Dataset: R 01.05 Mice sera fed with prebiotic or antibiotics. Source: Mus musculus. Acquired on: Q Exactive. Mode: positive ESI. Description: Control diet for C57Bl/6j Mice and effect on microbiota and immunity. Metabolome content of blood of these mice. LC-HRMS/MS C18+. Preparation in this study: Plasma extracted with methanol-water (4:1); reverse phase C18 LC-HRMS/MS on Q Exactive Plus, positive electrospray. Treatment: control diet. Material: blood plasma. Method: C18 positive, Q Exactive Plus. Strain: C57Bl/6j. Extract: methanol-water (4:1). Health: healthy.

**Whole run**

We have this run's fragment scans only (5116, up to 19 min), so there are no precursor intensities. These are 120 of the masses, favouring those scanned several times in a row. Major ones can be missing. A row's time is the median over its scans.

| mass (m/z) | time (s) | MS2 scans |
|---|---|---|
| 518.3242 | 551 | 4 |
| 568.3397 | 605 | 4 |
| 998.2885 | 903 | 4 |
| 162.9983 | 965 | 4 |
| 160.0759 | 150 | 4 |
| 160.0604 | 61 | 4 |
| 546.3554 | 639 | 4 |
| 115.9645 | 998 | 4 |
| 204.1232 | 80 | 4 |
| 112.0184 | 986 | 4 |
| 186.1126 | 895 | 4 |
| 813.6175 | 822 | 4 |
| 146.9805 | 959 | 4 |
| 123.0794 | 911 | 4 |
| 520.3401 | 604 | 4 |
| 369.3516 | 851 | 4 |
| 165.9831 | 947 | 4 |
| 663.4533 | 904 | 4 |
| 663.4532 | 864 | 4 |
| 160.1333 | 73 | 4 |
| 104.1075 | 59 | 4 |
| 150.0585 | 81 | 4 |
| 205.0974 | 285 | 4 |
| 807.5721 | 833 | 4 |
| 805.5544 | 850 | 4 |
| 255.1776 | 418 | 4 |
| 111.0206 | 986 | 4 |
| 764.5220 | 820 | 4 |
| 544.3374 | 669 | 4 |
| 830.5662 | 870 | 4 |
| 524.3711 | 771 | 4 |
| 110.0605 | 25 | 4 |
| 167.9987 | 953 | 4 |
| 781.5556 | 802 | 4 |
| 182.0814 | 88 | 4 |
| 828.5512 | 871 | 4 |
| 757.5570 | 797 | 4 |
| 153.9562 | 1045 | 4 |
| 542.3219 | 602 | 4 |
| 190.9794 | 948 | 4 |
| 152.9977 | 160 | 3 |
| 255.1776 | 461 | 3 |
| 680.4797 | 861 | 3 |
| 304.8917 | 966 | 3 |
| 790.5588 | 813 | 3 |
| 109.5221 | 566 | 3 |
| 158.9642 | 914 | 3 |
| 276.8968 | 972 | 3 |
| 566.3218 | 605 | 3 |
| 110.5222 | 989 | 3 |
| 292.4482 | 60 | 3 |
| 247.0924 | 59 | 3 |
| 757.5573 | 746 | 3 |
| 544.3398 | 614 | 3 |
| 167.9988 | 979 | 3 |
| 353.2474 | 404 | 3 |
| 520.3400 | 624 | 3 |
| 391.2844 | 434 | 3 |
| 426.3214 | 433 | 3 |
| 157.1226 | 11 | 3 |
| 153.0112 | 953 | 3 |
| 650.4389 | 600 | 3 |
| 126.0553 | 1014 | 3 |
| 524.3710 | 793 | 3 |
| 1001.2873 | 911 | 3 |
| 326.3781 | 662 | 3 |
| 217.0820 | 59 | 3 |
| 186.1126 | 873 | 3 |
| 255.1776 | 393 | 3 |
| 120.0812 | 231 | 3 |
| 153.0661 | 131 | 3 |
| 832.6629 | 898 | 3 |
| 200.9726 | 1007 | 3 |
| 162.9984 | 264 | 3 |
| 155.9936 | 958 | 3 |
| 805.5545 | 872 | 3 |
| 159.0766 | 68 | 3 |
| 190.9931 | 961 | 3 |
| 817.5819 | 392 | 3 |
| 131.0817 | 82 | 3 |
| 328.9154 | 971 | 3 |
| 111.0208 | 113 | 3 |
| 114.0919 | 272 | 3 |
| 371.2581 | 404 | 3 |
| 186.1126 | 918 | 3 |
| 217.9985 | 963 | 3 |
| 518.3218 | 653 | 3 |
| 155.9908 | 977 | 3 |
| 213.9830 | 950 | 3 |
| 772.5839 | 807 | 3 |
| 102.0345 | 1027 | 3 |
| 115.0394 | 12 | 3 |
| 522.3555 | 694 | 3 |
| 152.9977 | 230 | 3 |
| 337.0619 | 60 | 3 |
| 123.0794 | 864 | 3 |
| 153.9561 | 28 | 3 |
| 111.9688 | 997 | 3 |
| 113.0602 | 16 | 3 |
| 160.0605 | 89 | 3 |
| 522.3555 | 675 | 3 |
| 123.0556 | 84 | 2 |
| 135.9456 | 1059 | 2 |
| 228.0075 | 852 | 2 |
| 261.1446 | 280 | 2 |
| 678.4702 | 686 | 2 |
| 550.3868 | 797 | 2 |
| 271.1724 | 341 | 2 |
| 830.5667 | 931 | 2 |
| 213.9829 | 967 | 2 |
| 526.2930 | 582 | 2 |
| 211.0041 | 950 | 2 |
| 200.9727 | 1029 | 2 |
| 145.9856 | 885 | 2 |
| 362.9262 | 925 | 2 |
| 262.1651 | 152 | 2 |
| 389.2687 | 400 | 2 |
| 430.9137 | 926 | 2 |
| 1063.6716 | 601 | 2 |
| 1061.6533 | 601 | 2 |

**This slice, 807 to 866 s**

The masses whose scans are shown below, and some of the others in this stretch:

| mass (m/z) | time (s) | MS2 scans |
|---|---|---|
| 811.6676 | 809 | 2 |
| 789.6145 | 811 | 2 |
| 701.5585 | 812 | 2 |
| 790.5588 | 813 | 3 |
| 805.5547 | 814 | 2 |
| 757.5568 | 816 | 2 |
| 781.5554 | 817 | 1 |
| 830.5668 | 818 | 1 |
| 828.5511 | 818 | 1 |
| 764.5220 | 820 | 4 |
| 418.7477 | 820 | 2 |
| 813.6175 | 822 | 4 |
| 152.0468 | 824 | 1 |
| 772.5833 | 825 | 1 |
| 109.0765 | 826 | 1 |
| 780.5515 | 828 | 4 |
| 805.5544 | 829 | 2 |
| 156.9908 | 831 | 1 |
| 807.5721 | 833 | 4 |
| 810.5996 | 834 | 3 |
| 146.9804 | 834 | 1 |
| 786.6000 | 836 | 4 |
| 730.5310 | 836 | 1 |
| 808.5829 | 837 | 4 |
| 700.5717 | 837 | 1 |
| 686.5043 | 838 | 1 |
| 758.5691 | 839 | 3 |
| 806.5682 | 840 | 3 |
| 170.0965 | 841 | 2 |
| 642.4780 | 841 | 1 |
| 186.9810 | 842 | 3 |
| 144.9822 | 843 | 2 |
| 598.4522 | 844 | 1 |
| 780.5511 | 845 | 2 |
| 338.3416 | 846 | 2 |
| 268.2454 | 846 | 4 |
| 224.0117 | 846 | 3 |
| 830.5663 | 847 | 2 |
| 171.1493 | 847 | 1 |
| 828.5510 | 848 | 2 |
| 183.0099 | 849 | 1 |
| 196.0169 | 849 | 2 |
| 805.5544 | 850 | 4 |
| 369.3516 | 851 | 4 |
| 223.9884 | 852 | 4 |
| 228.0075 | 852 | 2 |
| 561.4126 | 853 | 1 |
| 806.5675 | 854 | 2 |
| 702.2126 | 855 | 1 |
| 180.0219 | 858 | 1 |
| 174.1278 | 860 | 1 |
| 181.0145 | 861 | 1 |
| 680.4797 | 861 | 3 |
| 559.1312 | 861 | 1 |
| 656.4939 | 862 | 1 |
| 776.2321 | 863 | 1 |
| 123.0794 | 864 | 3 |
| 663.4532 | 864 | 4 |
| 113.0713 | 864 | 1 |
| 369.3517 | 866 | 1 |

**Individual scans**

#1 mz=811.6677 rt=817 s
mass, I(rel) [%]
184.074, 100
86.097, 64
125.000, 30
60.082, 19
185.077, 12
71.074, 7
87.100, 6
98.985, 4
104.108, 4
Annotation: [M+H]+ of SM 42:3;O2, C47H91N2O6P (rule-based lipid annotation).

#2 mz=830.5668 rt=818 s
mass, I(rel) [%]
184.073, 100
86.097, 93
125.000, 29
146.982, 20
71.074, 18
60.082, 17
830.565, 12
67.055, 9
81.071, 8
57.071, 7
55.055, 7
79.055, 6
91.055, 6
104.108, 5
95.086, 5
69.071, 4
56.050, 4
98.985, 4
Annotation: Ion formula C46H82NNaO8P+; adduct and structure open. Confidence 0.92. Likely class: Glycerophospholipids.

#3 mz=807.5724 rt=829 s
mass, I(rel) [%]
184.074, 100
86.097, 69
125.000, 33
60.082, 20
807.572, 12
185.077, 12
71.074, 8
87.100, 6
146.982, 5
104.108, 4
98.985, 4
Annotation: Probably PC 38:6, C46H80NO8P, as [M+H]+. What was isolated is the M+1 isotope of that ion. Confidence 0.76.

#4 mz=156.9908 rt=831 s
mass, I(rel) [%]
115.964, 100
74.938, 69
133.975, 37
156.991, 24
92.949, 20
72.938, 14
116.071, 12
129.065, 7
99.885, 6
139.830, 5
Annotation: Likely inorganic or metal-containing ion. Confidence 0.80.

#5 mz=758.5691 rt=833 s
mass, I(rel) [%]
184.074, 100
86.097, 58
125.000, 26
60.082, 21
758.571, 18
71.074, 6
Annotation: PC 34:2, C42H80NO8P, [M+H]+; phosphatidylcholine by its class-specific fragments.

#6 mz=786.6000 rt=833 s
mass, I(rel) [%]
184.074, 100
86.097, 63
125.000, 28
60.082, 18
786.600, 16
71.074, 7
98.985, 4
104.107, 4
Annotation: Level 3: PC 36:2 | C44H84NO8P | [M+H]+. Only the total of carbons and double bonds is known.

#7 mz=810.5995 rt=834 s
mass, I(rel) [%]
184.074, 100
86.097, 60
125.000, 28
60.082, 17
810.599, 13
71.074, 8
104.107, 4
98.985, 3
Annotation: Fragments are those of a phosphatidylcholine. Mass fits PC 38:4, C46H84NO8P, as [M+H]+.

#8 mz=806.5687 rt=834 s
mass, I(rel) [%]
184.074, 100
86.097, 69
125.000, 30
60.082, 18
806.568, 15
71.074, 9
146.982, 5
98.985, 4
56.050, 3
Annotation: Probably PC 38:6, C46H80NO8P, as [M+H]+. Confidence 0.81.

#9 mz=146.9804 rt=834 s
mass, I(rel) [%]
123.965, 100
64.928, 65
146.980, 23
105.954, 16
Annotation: Likely inorganic or metal-containing ion. Confidence 0.80.

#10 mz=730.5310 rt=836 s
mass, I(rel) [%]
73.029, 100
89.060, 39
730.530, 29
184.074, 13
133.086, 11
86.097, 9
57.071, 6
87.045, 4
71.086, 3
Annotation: Ion formula probably C36H76NO13+. This spectrum alone may not be enough to confirm it. Confidence 0.58.

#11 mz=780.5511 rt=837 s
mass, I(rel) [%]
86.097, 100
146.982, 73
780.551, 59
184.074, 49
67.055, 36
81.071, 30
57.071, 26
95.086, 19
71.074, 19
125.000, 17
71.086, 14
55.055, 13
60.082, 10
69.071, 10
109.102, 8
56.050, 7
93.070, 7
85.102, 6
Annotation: [M+Na]+ of PC 34:2, C42H80NO8P. Another ion of the same compound would help confirm this. Confidence 0.91.

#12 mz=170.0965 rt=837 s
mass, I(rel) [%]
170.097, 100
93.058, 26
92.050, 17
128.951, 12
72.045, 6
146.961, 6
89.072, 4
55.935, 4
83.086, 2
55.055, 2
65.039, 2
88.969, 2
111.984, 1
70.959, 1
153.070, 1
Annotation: Fragment formulas: 92.050 C6H6N+, 65.039 C5H5+, 55.055 C4H7+. Ion formula C12H12N+; adduct and structure open. Confidence 0.97. Likely class: Benzene and substituted derivatives.

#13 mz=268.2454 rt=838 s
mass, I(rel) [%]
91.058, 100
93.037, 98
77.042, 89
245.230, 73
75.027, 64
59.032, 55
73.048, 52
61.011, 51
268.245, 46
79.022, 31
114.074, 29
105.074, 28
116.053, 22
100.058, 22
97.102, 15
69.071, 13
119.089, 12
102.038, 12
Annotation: Unknown.

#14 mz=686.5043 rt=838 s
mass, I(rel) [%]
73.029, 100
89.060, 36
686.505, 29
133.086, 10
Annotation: Likely formula C34H68O12 ([M+NH4]+, ion C34H72NO12+). Confidence 0.91. Likely class: Carboxylic acids and derivatives. This scan alone may not settle the call.
Chance of each structure for C34H68O12 [M+NH4]+: 0.15 CCCCCCCCCCCCCOCCOCCOCCOCCOCCOCCOCCOCCOCCOCCC(=O)O | 0.11 CCCCCCCCCCCCCOCCOCCOCCOCCOCCOCCOCCOCCOCCOCCOC=O (in silico) | 0.74 something else

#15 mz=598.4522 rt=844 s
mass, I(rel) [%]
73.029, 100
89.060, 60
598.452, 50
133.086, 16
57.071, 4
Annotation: Formula candidates: C30H64NO10+, score 0.70. Fragments with one fitting formula: 89.060 C4H9O2+, 73.029 C3H5O2+. Possible markers: 89.060 (polyethylene glycol unit).

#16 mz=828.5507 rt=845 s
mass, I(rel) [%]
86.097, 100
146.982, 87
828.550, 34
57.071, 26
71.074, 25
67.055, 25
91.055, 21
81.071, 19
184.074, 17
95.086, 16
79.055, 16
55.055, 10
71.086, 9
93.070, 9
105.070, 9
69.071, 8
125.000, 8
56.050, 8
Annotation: Probably PC 38:6, C46H80NO8P, as [M+Na]+. Confidence 0.84.

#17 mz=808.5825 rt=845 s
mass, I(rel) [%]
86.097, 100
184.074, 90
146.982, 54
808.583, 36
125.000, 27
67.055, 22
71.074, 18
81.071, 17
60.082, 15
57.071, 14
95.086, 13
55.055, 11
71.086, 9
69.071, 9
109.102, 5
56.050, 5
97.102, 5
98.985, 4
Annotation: Assigned product ions: 146.982 C2H5NaO4P+, 86.097 C5H12N+, 81.071 C6H9+, 67.055 C5H7+, 60.082 C3H10N+, 57.071 C4H9+. Ion formula probably C44H84NNaO8P+. Confidence 0.52. Likely class: Glycerophospholipids.

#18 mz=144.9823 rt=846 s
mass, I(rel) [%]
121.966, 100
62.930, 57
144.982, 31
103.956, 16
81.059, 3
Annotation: Likely inorganic or metal-containing ion. This scan alone may not settle the call. Confidence 0.78.

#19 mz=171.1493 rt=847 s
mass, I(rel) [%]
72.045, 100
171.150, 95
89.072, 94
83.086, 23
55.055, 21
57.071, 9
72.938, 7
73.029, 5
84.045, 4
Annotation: Peaks explained: 89.072 C3H9N2O+, 83.086 C6H11+, 72.045 C3H6NO+. Tentatively 3-Cyclohexyl-1,1-dimethylurea, CN(C)C(=O)NC1CCCCC1 (C9H18N2O, [M+H]+). Confidence 0.54.
Chance of each structure for C9H18N2O [M+H]+: 0.54 3-Cyclohexyl-1,1-dimethylurea, CN(C)C(=O)NC1CCCCC1 | 0.46 something else

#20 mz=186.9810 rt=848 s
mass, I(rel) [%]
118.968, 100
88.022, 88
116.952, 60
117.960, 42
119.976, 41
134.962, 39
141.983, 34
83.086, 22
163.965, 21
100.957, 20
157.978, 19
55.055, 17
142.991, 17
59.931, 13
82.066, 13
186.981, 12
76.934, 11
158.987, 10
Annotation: Likely inorganic or metal-containing ion. Confidence 0.80.

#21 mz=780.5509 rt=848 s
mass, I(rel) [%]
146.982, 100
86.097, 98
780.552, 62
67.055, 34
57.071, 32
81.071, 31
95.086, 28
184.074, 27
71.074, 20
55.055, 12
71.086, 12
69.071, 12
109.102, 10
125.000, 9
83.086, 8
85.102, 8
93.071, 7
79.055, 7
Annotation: Fragment formulas: 146.982 C2H5NaO4P+, 95.086 C7H11+, 86.097 C5H12N+, 81.071 C6H9+, 67.055 C5H7+, 57.071 C4H9+. Likely formula C42H80NO8P ([M+Na]+, ion C42H80NNaO8P+). Confidence 0.89. Likely class: Glycerophospholipids.

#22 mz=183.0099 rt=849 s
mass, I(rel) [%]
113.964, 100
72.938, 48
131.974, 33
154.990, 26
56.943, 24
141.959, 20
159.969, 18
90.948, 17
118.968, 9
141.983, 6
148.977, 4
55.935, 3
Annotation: Likely inorganic or metal-containing ion. Confidence 0.80.

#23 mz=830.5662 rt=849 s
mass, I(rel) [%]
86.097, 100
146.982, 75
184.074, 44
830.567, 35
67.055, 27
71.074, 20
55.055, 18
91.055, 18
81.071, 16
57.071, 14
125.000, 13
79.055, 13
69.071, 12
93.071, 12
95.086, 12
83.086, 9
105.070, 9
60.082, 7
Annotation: Assigned product ions: 146.982 C2H5NaO4P+, 86.097 C5H12N+, 67.055 C5H7+, 55.055 C4H7+. Probably PC 38:5, C46H82NO8P, as [M+Na]+. Confidence 0.82.

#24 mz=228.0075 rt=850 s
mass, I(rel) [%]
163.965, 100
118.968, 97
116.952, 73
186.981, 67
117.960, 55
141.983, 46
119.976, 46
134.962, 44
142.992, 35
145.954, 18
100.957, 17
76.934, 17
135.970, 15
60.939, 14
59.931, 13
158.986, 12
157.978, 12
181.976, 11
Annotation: Likely inorganic or metal-containing ion. Confidence 0.80.

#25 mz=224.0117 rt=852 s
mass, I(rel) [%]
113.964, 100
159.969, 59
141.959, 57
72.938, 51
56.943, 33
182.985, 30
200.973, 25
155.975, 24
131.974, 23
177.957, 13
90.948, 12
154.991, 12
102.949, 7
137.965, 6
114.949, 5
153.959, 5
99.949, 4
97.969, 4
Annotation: Likely inorganic or metal-containing ion. Confidence 0.80.

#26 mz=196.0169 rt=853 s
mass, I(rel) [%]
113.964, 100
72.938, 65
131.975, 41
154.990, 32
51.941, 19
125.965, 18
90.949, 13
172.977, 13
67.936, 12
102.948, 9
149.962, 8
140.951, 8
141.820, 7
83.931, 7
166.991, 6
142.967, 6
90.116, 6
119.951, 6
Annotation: Likely inorganic or metal-containing ion. Confidence 0.80.

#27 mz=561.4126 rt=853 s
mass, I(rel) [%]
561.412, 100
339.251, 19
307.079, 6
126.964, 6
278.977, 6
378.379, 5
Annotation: Peaks explained: 339.251 C18H36NaO4+, 126.964 C2NaO5+. Ion formula probably C32H58NaO6+. Confidence 0.66.

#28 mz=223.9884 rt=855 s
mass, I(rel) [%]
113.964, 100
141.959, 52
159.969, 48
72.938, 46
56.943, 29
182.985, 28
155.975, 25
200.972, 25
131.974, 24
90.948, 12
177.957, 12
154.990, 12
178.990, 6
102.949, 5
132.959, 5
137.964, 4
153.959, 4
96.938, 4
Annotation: Likely inorganic or metal-containing ion. Confidence 0.80.

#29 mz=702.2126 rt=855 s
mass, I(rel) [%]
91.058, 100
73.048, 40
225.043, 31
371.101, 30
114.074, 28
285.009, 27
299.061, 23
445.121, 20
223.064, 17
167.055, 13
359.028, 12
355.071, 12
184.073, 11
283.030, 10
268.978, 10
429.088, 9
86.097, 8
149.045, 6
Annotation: Likely siloxane background ion. Confidence 0.95.

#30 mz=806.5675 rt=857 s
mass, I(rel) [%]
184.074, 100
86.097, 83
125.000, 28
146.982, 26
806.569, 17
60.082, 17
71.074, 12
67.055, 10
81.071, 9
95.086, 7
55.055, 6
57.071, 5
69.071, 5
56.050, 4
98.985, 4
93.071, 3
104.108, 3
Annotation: Probably PC 38:6, C46H80NO8P, as [M+H]+. Confidence 0.81.

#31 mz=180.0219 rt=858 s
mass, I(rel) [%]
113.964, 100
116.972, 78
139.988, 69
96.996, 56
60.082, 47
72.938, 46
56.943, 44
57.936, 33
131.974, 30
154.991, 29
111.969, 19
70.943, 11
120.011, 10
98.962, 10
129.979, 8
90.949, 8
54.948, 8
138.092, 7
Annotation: Likely inorganic or metal-containing ion. Confidence 0.80.

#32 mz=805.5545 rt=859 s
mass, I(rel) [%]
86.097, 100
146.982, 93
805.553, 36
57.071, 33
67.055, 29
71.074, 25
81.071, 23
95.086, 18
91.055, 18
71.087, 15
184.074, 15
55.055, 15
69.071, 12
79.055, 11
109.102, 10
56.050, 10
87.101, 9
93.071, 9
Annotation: Probably PC 36:4, C44H80NO8P, as [M+Na]+. What was isolated is the M+1 isotope of that ion. Confidence 0.82.

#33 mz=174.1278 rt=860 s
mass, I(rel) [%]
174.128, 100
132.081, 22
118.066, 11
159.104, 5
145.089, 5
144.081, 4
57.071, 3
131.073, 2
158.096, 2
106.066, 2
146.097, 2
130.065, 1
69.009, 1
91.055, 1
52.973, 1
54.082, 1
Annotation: [M+H]+ of C12H15N, probably 2,2,4-Trimethyl-1,2-dihydroquinoline, CC1=CC(C)(C)Nc2ccccc21. Confidence 0.87. Likely class: Quinolines and derivatives.
Chance of each structure for C12H15N [M+H]+: 0.87 2,2,4-Trimethyl-1,2-dihydroquinoline, CC1=CC(C)(C)Nc2ccccc21 | 0.13 something else

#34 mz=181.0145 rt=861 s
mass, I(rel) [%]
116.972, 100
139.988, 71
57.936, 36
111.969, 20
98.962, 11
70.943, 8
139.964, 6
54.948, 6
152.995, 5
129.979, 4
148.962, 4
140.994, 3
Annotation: Likely inorganic or metal-containing ion. Confidence 0.80.

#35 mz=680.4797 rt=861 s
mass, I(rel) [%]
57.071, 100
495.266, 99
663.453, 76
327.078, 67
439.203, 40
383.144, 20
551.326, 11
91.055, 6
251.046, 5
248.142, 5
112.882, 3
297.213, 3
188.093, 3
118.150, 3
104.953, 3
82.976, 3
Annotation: [M+NH4]+ of C42H63O4P, probably Tris(2,4-di-tert-butylphenyl)phosphate, CC(C)(C)c1ccc(OP(=O)(Oc2ccc(C(C)(C)C)cc2C(C)(C)C)Oc2ccc(C(C)(C)C)cc2C(C)(C)C)c(C(C)(C)C)c1.

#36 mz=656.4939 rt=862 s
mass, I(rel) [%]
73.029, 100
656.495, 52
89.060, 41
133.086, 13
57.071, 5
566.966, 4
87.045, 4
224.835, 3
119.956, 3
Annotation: Fragment formulas: 133.086 C6H13O3+, 89.060 C4H9O2+, 73.029 C3H5O2+. Likely formula C33H66O11 ([M+NH4]+, ion C33H70NO11+). Confidence 0.91.
Chance of each structure for C33H66O11 [M+NH4]+: 0.05 CCCCCCCCCCCCCOCCOCCOCCOCCOCCOCCOCCOCCOCCC(=O)OC | 0.05 CCCCCCCCCCCCCOCCOCCOCCOCCOCCOCCOCCOCCOCCOC(C)=O | 0.03 CCCCCCCCCCOCCOCCOCCOCCOCCOCCOCCOCCOCCC(=O)OC(C)(C)C | 0.87 something else

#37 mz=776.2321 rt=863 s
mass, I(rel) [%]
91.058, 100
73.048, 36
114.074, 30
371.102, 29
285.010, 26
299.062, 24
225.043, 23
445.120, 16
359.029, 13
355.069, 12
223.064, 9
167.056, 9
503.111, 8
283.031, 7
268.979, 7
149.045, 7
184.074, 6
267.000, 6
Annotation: Likely siloxane background ion. Confidence 0.95.

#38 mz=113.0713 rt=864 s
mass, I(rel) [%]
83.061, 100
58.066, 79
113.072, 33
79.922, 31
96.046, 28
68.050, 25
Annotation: Ion formula C5H9N2O+; adduct and structure open. Confidence 0.93.

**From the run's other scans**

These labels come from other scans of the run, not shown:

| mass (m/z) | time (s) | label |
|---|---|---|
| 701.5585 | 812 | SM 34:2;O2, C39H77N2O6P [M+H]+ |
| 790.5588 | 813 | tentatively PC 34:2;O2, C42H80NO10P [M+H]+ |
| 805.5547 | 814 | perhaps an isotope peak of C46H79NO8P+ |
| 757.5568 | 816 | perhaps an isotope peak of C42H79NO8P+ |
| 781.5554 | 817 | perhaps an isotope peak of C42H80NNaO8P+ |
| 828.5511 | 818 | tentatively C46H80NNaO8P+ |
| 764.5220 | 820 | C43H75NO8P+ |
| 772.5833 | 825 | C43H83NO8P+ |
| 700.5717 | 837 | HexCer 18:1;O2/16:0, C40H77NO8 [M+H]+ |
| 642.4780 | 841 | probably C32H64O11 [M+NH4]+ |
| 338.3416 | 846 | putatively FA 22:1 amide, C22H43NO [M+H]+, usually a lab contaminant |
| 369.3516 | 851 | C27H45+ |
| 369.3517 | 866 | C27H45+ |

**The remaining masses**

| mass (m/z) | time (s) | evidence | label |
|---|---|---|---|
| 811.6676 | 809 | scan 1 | SM 42:3;O2, C47H91N2O6P [M+H]+ |
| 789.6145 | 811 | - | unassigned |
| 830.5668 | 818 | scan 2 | C46H82NNaO8P+ |
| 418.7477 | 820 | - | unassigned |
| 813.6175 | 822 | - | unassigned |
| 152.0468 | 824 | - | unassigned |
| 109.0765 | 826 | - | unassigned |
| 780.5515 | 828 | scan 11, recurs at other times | likely PC 34:2, C42H80NO8P [M+Na]+ (perhaps background, or a peak's tail) |
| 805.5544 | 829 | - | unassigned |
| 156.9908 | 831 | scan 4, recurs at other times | probably an inorganic or metal-containing ion (perhaps background, or a peak's tail) |
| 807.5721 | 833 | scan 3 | perhaps an isotope peak of C46H81NO8P+ |
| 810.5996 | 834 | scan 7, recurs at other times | PC 38:4, C46H84NO8P [M+H]+ (perhaps background, or a peak's tail) |
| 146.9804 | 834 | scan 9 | probably an inorganic or metal-containing ion |
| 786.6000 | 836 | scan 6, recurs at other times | PC 36:2, C44H84NO8P [M+H]+ (perhaps background, or a peak's tail) |
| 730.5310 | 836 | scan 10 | tentatively C36H76NO13+ |
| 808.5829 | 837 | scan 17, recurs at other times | tentatively C44H84NNaO8P+ (perhaps background, or a peak's tail) |
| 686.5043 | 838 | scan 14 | probably C34H68O12 [M+NH4]+ |
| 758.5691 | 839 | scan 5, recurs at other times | PC 34:2, C42H80NO8P [M+H]+ (perhaps background, or a peak's tail) |
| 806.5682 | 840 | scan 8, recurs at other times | likely PC 38:6, C46H80NO8P [M+H]+ (perhaps background, or a peak's tail) |
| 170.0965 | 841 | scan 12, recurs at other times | C12H12N+ (perhaps background, or a peak's tail) |
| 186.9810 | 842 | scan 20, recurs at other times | probably an inorganic or metal-containing ion (perhaps background, or a peak's tail) |
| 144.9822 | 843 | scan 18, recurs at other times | probably an inorganic or metal-containing ion (perhaps background, or a peak's tail) |
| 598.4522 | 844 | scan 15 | unassigned |
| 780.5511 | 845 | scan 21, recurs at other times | probably C42H80NO8P [M+Na]+ (perhaps background, or a peak's tail) |
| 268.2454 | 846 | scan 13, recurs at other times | unassigned (perhaps background, or a peak's tail) |
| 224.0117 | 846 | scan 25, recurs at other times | probably an inorganic or metal-containing ion (perhaps background, or a peak's tail) |
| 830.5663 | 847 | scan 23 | likely PC 38:5, C46H82NO8P [M+Na]+ |
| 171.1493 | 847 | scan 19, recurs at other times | tentatively 3-Cyclohexyl-1,1-dimethylurea, C9H18N2O [M+H]+ (perhaps background, or a peak's tail) |
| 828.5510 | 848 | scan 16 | likely PC 38:6, C46H80NO8P [M+Na]+ |
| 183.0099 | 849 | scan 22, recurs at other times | probably an inorganic or metal-containing ion (perhaps background, or a peak's tail) |
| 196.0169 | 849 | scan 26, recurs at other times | probably an inorganic or metal-containing ion (perhaps background, or a peak's tail) |
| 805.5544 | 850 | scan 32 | perhaps an isotope peak of C44H80NNaO8P+ |
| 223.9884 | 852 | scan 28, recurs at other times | probably an inorganic or metal-containing ion (perhaps background, or a peak's tail) |
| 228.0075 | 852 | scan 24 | probably an inorganic or metal-containing ion |
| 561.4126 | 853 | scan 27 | tentatively C32H58NaO6+ |
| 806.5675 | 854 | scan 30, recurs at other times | likely PC 38:6, C46H80NO8P [M+H]+ (perhaps background, or a peak's tail) |
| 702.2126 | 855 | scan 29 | probably a siloxane background ion |
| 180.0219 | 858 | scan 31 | probably an inorganic or metal-containing ion |
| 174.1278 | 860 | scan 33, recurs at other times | likely 2,2,4-Trimethyl-1,2-dihydroquinoline, C12H15N [M+H]+, usually a lab contaminant (perhaps background, or a peak's tail) |
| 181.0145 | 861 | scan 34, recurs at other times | probably an inorganic or metal-containing ion (perhaps background, or a peak's tail) |
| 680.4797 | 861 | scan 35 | likely Tris(2,4-di-tert-butylphenyl)phosphate, C42H63O4P [M+NH4]+, usually a lab contaminant |
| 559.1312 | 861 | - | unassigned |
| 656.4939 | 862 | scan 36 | probably C33H66O11 [M+NH4]+ |
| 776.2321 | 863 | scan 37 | probably a siloxane background ion |
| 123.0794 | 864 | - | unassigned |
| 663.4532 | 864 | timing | probably [M+H]+ of the molecule that gives 680.4797 (likely Tris(2,4-di-tert-butylphenyl)phosphate), usually a lab contaminant |
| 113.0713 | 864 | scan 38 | C5H9N2O+ |

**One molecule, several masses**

- At 861 s, 2 masses probably come from one molecule, likely Tris(2,4-di-tert-butylphenyl)phosphate (C42H63O4P), usually a lab contaminant: 680.4797 [M+NH4]+ and 663.4532 [M+H]+.